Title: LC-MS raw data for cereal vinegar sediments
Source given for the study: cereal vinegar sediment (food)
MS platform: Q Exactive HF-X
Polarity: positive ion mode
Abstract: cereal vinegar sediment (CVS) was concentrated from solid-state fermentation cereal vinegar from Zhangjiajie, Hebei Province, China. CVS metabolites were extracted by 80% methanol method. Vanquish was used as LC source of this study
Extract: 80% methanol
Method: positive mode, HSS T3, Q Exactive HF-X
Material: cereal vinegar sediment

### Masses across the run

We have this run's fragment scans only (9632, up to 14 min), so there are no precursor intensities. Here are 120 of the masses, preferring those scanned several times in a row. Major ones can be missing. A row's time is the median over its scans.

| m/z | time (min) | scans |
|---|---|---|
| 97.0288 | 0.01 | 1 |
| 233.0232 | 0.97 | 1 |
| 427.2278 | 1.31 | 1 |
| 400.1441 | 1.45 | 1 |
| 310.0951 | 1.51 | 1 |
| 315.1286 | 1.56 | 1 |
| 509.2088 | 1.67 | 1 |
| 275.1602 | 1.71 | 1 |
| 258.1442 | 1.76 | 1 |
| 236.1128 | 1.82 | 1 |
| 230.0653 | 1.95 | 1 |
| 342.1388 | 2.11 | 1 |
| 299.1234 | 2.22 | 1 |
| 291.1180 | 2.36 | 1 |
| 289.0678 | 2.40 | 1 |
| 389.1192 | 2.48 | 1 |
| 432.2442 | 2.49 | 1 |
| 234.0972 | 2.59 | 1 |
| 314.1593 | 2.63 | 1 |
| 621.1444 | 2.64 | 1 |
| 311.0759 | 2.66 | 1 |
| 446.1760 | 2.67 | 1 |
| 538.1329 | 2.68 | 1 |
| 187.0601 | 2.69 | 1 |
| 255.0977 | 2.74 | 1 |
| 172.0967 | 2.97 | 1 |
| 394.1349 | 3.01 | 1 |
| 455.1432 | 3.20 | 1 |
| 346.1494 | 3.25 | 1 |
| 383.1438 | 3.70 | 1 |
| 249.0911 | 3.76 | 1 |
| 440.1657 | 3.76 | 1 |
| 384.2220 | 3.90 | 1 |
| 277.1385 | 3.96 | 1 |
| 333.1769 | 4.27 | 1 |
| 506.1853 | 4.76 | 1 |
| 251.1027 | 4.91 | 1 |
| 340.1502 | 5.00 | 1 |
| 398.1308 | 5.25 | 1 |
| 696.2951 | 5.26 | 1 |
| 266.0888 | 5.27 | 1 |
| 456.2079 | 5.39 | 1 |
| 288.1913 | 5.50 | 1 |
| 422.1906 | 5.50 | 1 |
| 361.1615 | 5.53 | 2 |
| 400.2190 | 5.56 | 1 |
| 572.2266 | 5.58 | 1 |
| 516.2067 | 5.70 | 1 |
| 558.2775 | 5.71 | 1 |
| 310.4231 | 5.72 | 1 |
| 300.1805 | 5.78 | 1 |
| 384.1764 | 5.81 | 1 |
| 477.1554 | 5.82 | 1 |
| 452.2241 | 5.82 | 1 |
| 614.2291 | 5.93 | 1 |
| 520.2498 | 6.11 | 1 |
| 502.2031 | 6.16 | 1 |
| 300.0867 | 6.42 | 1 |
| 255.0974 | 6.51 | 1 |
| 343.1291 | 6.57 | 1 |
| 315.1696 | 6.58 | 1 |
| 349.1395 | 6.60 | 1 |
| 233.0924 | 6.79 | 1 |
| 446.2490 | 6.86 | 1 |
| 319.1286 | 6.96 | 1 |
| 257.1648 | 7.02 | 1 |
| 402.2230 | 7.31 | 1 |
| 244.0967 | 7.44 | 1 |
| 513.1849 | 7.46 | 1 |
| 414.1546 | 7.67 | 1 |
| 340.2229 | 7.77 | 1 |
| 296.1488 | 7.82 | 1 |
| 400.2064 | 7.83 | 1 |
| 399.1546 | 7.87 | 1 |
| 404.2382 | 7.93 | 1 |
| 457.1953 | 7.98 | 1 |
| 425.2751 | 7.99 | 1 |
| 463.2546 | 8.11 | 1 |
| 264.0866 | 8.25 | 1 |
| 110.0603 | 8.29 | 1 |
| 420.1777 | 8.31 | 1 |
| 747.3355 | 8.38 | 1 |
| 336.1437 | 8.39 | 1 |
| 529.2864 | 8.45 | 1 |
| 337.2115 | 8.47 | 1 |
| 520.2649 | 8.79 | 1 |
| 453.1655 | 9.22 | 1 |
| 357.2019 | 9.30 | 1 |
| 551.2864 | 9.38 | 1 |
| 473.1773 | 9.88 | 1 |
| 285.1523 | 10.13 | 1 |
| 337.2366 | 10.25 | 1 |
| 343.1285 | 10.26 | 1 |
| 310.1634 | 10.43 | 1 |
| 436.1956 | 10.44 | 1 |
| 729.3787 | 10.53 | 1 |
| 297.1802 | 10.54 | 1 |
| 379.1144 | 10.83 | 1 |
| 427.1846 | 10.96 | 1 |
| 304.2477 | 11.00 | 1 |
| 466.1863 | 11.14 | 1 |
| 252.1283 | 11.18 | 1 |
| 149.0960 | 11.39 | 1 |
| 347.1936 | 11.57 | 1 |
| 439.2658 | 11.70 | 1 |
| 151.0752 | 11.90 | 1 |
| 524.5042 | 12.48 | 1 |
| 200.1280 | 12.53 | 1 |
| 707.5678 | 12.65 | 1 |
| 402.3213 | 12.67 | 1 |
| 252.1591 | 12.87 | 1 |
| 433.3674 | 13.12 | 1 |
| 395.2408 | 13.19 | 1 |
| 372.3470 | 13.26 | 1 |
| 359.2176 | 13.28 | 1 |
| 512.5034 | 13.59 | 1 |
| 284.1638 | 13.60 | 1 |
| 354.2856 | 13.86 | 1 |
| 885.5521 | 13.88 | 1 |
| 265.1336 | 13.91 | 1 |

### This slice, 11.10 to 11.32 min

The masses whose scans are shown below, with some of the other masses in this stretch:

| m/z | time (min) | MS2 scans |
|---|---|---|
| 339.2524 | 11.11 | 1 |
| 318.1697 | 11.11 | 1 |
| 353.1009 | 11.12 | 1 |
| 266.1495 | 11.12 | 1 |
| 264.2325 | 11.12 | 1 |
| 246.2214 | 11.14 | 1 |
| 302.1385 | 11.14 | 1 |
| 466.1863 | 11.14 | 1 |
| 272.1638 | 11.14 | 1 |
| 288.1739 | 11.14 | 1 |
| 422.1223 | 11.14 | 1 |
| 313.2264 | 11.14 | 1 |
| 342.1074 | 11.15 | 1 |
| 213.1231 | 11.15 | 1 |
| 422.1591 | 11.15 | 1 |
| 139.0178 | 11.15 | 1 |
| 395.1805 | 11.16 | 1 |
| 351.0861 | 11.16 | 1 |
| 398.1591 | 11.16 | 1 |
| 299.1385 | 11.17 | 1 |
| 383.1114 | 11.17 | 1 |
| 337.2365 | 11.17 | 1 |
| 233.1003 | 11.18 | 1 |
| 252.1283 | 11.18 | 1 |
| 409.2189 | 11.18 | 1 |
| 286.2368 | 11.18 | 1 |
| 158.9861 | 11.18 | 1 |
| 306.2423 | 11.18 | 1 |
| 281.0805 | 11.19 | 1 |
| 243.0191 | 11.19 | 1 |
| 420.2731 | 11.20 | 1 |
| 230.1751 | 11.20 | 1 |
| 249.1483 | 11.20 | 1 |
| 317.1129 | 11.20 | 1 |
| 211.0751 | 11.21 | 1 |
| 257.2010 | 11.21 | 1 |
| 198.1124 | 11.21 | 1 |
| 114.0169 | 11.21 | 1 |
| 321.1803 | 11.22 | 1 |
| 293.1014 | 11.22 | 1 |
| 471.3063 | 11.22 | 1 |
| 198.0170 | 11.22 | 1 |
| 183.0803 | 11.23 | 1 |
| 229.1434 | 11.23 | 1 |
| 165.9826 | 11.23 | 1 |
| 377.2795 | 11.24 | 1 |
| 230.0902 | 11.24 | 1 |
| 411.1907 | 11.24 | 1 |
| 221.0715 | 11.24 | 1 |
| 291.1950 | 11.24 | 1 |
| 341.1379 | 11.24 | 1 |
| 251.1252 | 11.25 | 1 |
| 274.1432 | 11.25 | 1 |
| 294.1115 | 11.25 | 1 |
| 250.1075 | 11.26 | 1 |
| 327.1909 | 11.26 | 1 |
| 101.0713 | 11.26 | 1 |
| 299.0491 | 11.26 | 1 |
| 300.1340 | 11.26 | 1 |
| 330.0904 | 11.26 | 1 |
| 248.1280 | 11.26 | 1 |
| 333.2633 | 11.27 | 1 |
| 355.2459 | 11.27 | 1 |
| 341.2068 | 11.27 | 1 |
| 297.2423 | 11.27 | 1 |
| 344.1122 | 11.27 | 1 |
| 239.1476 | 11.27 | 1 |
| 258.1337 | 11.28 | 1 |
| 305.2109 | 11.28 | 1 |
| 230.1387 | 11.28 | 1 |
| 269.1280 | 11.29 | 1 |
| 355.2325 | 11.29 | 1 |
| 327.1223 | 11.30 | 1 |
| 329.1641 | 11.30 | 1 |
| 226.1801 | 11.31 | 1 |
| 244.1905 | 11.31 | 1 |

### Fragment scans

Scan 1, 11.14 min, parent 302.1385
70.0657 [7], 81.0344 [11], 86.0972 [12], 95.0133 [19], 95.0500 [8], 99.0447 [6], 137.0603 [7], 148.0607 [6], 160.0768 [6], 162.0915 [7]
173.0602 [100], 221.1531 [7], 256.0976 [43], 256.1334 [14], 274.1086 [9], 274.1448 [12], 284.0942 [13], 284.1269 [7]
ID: Ion C17H20NO4+, likely [M+H]+ of C17H19NO4; structure open. (p = 0.83).
Peak formulas, by exact mass: 70.0657 C4H8N+ | 81.0344 C5H5O+ | 86.0972 C5H12N+ | 95.0133 C5H3O2+ | 95.0500 C6H7O+ | 99.0447 C5H7O2+ | 137.0603 C8H9O2+ | 148.0607 C5H10NO4+ | 160.0768 C10H10NO+ | 162.0915 C10H12NO+ | 173.0602 C11H9O2+ | 256.0976 C15H14NO3+ (loss of C2H6O) | 274.1086 C15H16NO4+ (loss of C2H4) | 274.1448 C16H20NO3+ (loss of CO)

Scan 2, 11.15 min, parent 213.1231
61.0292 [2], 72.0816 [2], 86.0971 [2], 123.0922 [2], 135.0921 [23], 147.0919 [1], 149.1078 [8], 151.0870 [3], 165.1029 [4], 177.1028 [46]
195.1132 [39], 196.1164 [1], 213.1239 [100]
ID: Composition C10H17N2O3+; not identified further. (p = 1.00).
Peak formulas, by exact mass: 61.0292 C2H5O2+ | 72.0816 C4H10N+ | 135.0921 C8H11N2+ (loss of C2H6O3) | 149.1078 C9H13N2+ (loss of CH2O2 + H2O) | 151.0870 C8H11N2O+ (loss of C2H6O2) | 165.1029 C9H13N2O+ (loss of CH4O2) | 177.1028 C10H13N2O+ (loss of 2 H2O) | 195.1132 C10H15N2O2+ (loss of H2O) | 213.1239 precursor

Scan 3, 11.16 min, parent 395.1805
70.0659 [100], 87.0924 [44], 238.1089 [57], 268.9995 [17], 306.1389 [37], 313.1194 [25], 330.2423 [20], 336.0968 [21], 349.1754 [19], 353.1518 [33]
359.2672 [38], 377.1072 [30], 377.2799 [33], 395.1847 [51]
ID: Formula candidates: C19H27N2O7+ 0.31. By mass alone: 87.0924 C4H11N2+, 70.0659 C4H8N+.

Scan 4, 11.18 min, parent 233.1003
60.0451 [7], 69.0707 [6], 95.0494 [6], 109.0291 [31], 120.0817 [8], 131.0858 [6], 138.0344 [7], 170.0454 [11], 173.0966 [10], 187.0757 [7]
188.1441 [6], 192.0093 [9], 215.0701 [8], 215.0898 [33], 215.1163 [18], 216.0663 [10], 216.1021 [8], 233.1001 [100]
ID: Tentative composition C13H14NO3+. The selected precursor is its M+1 isotope peak. (p = 0.55)

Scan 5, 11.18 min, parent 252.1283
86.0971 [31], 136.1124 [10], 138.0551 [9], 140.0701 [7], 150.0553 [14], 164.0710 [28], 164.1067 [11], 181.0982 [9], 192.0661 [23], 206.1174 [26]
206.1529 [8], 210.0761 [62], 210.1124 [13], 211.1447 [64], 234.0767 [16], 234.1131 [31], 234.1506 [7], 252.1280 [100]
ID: By mass alone: 136.1124 C9H14N+, 86.0971 C5H12N+.

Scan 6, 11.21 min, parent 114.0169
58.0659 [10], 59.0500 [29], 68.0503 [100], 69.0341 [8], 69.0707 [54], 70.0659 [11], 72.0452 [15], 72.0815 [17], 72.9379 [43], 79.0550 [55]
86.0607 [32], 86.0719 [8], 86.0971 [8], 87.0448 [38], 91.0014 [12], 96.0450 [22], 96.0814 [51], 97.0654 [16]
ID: No annotation.

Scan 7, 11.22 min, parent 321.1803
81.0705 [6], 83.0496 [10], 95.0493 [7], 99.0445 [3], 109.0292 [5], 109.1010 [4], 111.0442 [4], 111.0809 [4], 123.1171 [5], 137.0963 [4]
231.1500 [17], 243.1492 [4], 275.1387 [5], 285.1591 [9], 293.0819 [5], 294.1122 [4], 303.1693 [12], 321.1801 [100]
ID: Neutral losses: C2H6O to 275.1387. By mass alone: 137.0963 C9H13O+, 123.1171 C9H15+, 111.0809 C7H11O+, 111.0442 C6H7O2+, 109.0292 C6H5O2+, 99.0445 C5H7O2+, 95.0493 C6H7O+, 83.0496 C5H7O+, 81.0705 C6H9+.

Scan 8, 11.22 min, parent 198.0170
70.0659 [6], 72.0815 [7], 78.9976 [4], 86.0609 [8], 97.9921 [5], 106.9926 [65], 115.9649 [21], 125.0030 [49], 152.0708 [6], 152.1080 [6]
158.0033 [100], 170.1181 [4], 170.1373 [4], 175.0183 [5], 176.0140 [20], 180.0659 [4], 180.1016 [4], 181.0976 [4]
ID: By mass alone: 86.0609 C4H8NO+.

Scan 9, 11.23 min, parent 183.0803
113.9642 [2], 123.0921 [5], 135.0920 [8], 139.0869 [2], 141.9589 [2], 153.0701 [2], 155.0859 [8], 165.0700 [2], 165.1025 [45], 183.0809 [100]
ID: Composition C13H11O+; not identified further. May be an in-source fragment.

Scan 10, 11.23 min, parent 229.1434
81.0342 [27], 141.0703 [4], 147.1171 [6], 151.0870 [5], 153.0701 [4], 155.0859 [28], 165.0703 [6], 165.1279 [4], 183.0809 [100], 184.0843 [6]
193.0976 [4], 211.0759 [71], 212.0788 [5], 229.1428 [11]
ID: Tentative composition C12H21O4+. This ion alone may not settle the call. Much of the strong signal is not assigned to this ion.

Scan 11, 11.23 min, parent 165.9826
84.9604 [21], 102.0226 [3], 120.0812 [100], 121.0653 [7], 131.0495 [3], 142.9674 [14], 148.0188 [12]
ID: No confident match or formula.

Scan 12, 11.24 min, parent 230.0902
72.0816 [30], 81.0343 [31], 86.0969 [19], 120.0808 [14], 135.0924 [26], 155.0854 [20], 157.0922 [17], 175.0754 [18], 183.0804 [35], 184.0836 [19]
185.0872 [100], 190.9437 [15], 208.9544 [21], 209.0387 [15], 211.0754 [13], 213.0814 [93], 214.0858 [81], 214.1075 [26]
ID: By mass alone: 135.0924 C8H11N2+, 120.0808 C8H10N+, 81.0343 C5H5O+, 72.0816 C4H10N+.

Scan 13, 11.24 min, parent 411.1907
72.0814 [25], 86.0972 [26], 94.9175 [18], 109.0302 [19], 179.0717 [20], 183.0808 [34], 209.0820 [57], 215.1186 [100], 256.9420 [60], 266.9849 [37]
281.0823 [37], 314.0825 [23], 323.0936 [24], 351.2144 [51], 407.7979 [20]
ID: By mass alone: 86.0972 C5H12N+, 72.0814 C4H10N+.

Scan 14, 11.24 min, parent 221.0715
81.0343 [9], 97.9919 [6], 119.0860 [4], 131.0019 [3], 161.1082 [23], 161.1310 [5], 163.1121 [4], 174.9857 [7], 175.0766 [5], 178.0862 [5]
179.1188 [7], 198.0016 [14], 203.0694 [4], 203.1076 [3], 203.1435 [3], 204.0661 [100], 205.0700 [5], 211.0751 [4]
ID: By mass alone: 81.0343 C5H5O+.

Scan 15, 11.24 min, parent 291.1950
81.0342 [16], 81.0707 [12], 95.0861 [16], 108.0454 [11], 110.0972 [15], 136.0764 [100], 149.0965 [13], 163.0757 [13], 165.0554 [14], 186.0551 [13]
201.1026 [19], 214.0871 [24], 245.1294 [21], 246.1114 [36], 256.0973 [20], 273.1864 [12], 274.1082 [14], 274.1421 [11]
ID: Ion C18H27O3+, likely [M+H]+ of C18H26O3; structure open. Much of the strong signal is not assigned to this ion.

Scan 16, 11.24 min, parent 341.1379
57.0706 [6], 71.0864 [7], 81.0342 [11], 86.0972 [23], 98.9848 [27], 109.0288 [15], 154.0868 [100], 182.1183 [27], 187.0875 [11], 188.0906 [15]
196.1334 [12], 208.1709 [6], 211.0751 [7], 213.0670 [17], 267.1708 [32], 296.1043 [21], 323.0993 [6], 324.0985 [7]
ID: By mass alone: 154.0868 C8H12NO2+, 109.0288 C6H5O2+, 86.0972 C5H12N+, 81.0342 C5H5O+, 71.0864 C5H11+, 57.0706 C4H9+.

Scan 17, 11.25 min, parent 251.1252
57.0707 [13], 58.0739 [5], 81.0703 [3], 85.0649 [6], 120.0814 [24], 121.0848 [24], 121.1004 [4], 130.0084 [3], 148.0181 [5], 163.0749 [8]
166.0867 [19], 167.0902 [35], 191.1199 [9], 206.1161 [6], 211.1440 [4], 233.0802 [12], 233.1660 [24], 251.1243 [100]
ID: By mass alone: 85.0649 C5H9O+, 81.0703 C6H9+, 57.0707 C4H9+.

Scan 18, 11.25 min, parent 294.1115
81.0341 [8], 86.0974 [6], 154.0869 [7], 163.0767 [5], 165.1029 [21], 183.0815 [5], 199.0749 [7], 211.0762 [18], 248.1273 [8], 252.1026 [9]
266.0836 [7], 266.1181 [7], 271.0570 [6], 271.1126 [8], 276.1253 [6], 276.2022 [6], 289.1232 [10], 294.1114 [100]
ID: Neutral losses: CO to 266.1181, C2H2O to 252.1026. By mass alone: 165.1029 C9H13N2O+, 154.0869 C8H12NO2+, 81.0341 C5H5O+.

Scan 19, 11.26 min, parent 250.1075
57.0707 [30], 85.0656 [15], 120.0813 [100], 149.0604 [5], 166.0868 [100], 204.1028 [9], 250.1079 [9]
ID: Ion C13H16NO4+, likely [M+H]+ of C13H15NO4; structure open. (p = 0.98).
Peak formulas, by exact mass: 57.0707 C4H9+ | 85.0656 C5H9O+ | 120.0813 C8H10N+ | 149.0604 C9H9O2+ | 166.0868 C9H12NO2+ (loss of C4H4O2) | 204.1028 C12H14NO2+ (loss of CH2O2) | 250.1079 precursor

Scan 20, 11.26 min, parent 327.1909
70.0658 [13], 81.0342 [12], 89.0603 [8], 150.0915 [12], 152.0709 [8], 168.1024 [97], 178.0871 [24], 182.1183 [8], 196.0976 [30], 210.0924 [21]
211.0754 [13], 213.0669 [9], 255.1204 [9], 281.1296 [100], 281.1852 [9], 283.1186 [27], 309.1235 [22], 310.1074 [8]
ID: Ion C16H27N2O5+, likely [M+H]+ of C16H26N2O5; structure open. (p = 0.80).
Peak formulas, by exact mass: 70.0658 C4H8N+ | 81.0342 C5H5O+ | 89.0603 C4H9O2+ | 150.0915 C9H12NO+ | 152.0709 C8H10NO2+ | 168.1024 C9H14NO2+ | 178.0871 C10H12NO2+ | 182.1183 C10H16NO2+ | 196.0976 C10H14NO3+ | 210.0924 C14H12NO+

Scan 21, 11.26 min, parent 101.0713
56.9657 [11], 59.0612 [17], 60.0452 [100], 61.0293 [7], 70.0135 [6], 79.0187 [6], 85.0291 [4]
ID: Tentative composition C4H9N2O+. (p = 0.88).
Peak formulas, by exact mass: 59.0612 C2H7N2+ (loss of C2H2O) | 60.0452 C2H6NO+ (loss of C2H3N)

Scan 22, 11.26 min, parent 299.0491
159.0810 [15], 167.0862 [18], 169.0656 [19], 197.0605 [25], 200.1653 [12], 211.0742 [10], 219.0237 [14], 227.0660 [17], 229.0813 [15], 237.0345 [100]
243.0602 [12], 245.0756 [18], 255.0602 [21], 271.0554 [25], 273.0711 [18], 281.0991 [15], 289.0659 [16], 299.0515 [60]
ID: Formula candidates: C15H11N2O3S+ 0.24. Neutral losses: CO to 271.0554, CO2 to 255.0602.

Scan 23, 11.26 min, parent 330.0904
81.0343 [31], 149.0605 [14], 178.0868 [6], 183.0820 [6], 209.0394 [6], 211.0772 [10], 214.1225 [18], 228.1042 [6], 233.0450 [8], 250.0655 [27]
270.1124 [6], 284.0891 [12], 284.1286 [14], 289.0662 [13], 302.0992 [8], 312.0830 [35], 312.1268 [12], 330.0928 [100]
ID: Likely calcium adduct ion: CaC12H22N2O4S+. (p = 0.52)

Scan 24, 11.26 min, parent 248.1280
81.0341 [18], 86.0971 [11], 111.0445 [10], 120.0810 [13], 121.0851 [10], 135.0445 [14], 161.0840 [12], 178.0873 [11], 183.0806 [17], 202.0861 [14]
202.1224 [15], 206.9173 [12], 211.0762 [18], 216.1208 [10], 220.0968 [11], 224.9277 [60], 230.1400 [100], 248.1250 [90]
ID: Neutral losses: C2H4 to 220.0968, C2H6O to 202.0861. By mass alone: 120.0810 C8H10N+, 111.0445 C6H7O2+, 86.0971 C5H12N+, 81.0341 C5H5O+.

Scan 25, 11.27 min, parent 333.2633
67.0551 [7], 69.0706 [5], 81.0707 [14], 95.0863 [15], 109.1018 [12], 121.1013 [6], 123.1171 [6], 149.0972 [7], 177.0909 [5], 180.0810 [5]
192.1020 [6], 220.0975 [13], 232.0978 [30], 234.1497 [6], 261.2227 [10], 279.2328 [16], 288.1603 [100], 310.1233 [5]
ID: Tentative composition C18H37O5+. This ion alone may not settle the call. Much of the strong signal is not assigned to this ion.

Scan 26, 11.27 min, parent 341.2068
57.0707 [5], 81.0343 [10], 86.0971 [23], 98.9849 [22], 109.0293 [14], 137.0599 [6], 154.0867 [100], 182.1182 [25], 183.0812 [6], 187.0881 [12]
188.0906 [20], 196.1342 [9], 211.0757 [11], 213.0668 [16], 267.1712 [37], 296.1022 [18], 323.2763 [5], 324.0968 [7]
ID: Formula candidates: C17H29N2O5+ 0.39. By mass alone: 154.0867 C8H12NO2+, 109.0293 C6H5O2+, 86.0971 C5H12N+, 81.0343 C5H5O+.

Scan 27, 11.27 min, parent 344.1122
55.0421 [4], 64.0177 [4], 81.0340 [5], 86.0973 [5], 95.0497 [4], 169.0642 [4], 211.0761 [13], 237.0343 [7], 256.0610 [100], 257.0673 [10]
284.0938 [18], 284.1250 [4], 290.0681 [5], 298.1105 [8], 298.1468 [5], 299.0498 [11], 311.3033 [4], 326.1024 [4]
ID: Tentative composition C18H18NO6+. (p = 0.59).
Peak formulas, by exact mass: 64.0177 C4H2N+ | 81.0340 C5H5O+ | 95.0497 C6H7O+ | 211.0761 C14H11O2+ | 256.0610 C14H10NO4+ (loss of C4H8O2) | 284.0938 C16H14NO4+ (loss of C2H4O2) | 290.0681 C14H12NO6+ (loss of C4H6)

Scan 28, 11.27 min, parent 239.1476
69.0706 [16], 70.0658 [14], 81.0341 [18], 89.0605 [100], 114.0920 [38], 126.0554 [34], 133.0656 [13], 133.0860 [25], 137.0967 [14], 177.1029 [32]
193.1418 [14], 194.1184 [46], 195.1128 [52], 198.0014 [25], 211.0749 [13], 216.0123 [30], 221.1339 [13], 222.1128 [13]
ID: By mass alone: 137.0967 C9H13O+, 133.0860 C6H13O3+, 114.0920 C6H12NO+, 81.0341 C5H5O+, 70.0658 C4H8N+, 69.0706 C5H9+.

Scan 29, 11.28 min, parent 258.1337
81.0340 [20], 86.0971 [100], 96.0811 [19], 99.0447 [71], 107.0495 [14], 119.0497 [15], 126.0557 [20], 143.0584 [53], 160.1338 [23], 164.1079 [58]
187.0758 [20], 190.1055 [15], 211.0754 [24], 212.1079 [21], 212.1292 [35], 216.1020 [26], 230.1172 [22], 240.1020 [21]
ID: Tentative composition C12H20NO5+. (p = 0.53).
Peak formulas, by exact mass: 81.0340 C5H5O+ | 86.0971 C5H12N+ | 96.0811 C6H10N+ | 99.0447 C5H7O2+ | 107.0495 C7H7O+ | 119.0497 C8H7O+ | 126.0557 C6H8NO2+ | 160.1338 C8H18NO2+ (loss of C4H2O3) | 164.1079 C10H14NO+ (loss of C2H6O4) | 187.0758 C12H11O2+ | 212.1292 C11H18NO3+ (loss of CH2O2)

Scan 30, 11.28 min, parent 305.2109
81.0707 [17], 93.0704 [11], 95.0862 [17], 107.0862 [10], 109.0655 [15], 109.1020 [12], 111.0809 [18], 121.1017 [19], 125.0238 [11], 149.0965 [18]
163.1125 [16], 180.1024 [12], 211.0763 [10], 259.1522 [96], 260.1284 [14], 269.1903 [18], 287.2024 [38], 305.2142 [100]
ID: Ion C19H29O3+, likely [M+H]+ of C19H28O3; structure open. (p = 0.84).
Peak formulas, by exact mass: 81.0707 C6H9+ | 93.0704 C7H9+ | 95.0862 C7H11+ | 107.0862 C8H11+ | 109.0655 C7H9O+ | 109.1020 C8H13+ | 111.0809 C7H11O+ | 121.1017 C9H13+ | 125.0238 C6H5O3+ | 149.0965 C10H13O+ | 163.1125 C11H15O+ | 269.1903 C19H25O+ (loss of 2 H2O) | 287.2024 C19H27O2+ (loss of H2O) | 305.2142 precursor

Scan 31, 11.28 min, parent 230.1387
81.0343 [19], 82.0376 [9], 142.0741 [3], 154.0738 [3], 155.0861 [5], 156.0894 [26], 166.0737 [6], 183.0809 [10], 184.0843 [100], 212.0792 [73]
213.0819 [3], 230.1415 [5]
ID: Tentative composition C11H20NO4+. The call may need more than this one scan. Much of the strong signal is not assigned to this ion.

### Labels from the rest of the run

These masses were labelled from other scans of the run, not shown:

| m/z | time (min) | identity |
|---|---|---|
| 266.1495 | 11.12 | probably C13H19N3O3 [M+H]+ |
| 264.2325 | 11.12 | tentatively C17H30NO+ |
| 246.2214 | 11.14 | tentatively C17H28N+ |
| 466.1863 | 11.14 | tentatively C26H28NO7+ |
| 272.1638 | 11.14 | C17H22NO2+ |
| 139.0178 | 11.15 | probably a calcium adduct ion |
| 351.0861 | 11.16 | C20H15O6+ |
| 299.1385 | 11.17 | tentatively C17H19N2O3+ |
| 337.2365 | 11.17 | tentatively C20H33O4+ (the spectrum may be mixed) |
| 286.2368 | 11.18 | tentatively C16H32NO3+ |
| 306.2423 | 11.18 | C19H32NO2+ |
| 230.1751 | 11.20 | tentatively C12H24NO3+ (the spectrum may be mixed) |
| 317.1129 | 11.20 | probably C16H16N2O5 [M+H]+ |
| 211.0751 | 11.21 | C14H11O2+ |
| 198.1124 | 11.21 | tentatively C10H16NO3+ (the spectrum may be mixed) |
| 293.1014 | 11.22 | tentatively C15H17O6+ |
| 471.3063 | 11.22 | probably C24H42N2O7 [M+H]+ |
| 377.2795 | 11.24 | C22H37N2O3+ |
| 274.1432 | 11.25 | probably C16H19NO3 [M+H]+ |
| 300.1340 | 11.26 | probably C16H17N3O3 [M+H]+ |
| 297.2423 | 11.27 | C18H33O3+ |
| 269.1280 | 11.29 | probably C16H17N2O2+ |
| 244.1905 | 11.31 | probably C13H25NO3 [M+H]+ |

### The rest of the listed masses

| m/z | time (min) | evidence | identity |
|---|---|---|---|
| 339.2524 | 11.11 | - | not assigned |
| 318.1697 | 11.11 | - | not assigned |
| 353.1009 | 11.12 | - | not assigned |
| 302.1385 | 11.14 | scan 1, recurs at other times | probably C17H19NO4 [M+H]+ (perhaps background, or a peak's tail) |
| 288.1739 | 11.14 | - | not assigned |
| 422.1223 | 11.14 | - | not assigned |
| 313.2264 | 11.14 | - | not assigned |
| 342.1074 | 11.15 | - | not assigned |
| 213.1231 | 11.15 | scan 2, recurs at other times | C10H17N2O3+ (perhaps background, or a peak's tail) |
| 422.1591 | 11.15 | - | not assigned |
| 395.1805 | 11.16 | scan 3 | not assigned |
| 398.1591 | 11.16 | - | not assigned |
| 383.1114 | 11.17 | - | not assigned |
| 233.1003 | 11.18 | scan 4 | perhaps an isotope peak of C13H14NO3+ |
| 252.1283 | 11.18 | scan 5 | not assigned |
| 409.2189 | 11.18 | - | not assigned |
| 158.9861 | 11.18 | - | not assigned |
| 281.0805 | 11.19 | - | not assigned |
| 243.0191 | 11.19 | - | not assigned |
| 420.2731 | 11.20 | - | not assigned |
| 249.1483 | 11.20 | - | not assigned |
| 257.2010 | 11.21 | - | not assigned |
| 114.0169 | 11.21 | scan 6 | not assigned |
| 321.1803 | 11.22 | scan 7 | not assigned |
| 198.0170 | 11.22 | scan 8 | not assigned |
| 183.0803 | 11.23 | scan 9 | probably C13H11O+ |
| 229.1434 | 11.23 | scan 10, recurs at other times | tentatively C12H21O4+ (the spectrum may be mixed) (perhaps background, or a peak's tail) |
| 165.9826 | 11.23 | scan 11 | not assigned |
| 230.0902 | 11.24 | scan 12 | not assigned |
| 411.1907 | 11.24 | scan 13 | not assigned |
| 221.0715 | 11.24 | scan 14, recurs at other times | not assigned (perhaps background, or a peak's tail) |
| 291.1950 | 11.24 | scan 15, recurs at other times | probably C18H26O3 [M+H]+ (the spectrum may be mixed) (perhaps background, or a peak's tail) |
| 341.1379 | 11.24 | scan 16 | not assigned |
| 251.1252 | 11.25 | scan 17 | not assigned |
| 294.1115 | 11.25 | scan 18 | not assigned |
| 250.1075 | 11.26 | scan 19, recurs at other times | probably C13H15NO4 [M+H]+ (perhaps background, or a peak's tail) |
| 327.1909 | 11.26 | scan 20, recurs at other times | probably C16H26N2O5 [M+H]+ (perhaps background, or a peak's tail) |
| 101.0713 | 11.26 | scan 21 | tentatively C4H9N2O+ |
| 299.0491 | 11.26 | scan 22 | not assigned |
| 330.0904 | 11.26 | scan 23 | probably a calcium adduct ion |
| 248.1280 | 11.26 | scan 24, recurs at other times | not assigned (perhaps background, or a peak's tail) |
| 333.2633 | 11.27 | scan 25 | tentatively C18H37O5+ (the spectrum may be mixed) |
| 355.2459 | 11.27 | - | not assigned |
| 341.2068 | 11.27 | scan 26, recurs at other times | not assigned (perhaps background, or a peak's tail) |
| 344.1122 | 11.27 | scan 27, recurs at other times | tentatively C18H18NO6+ (perhaps background, or a peak's tail) |
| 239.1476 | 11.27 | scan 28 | not assigned |
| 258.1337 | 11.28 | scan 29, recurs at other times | tentatively C12H20NO5+ (perhaps background, or a peak's tail) |
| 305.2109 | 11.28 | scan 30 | probably C19H28O3 [M+H]+ |
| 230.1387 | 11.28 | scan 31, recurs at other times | tentatively C11H20NO4+ (the spectrum may be mixed) (perhaps background, or a peak's tail) |
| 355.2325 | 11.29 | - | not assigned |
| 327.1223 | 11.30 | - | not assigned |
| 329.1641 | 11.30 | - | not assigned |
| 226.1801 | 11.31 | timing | probably [M+H-H2O]+ of the molecule that gives 244.1905 (C13H25NO3) |

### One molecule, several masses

- At 11.31 min, 2 masses probably come from one molecule, C13H25NO3: 244.1905 [M+H]+ and 226.1801 [M+H-H2O]+.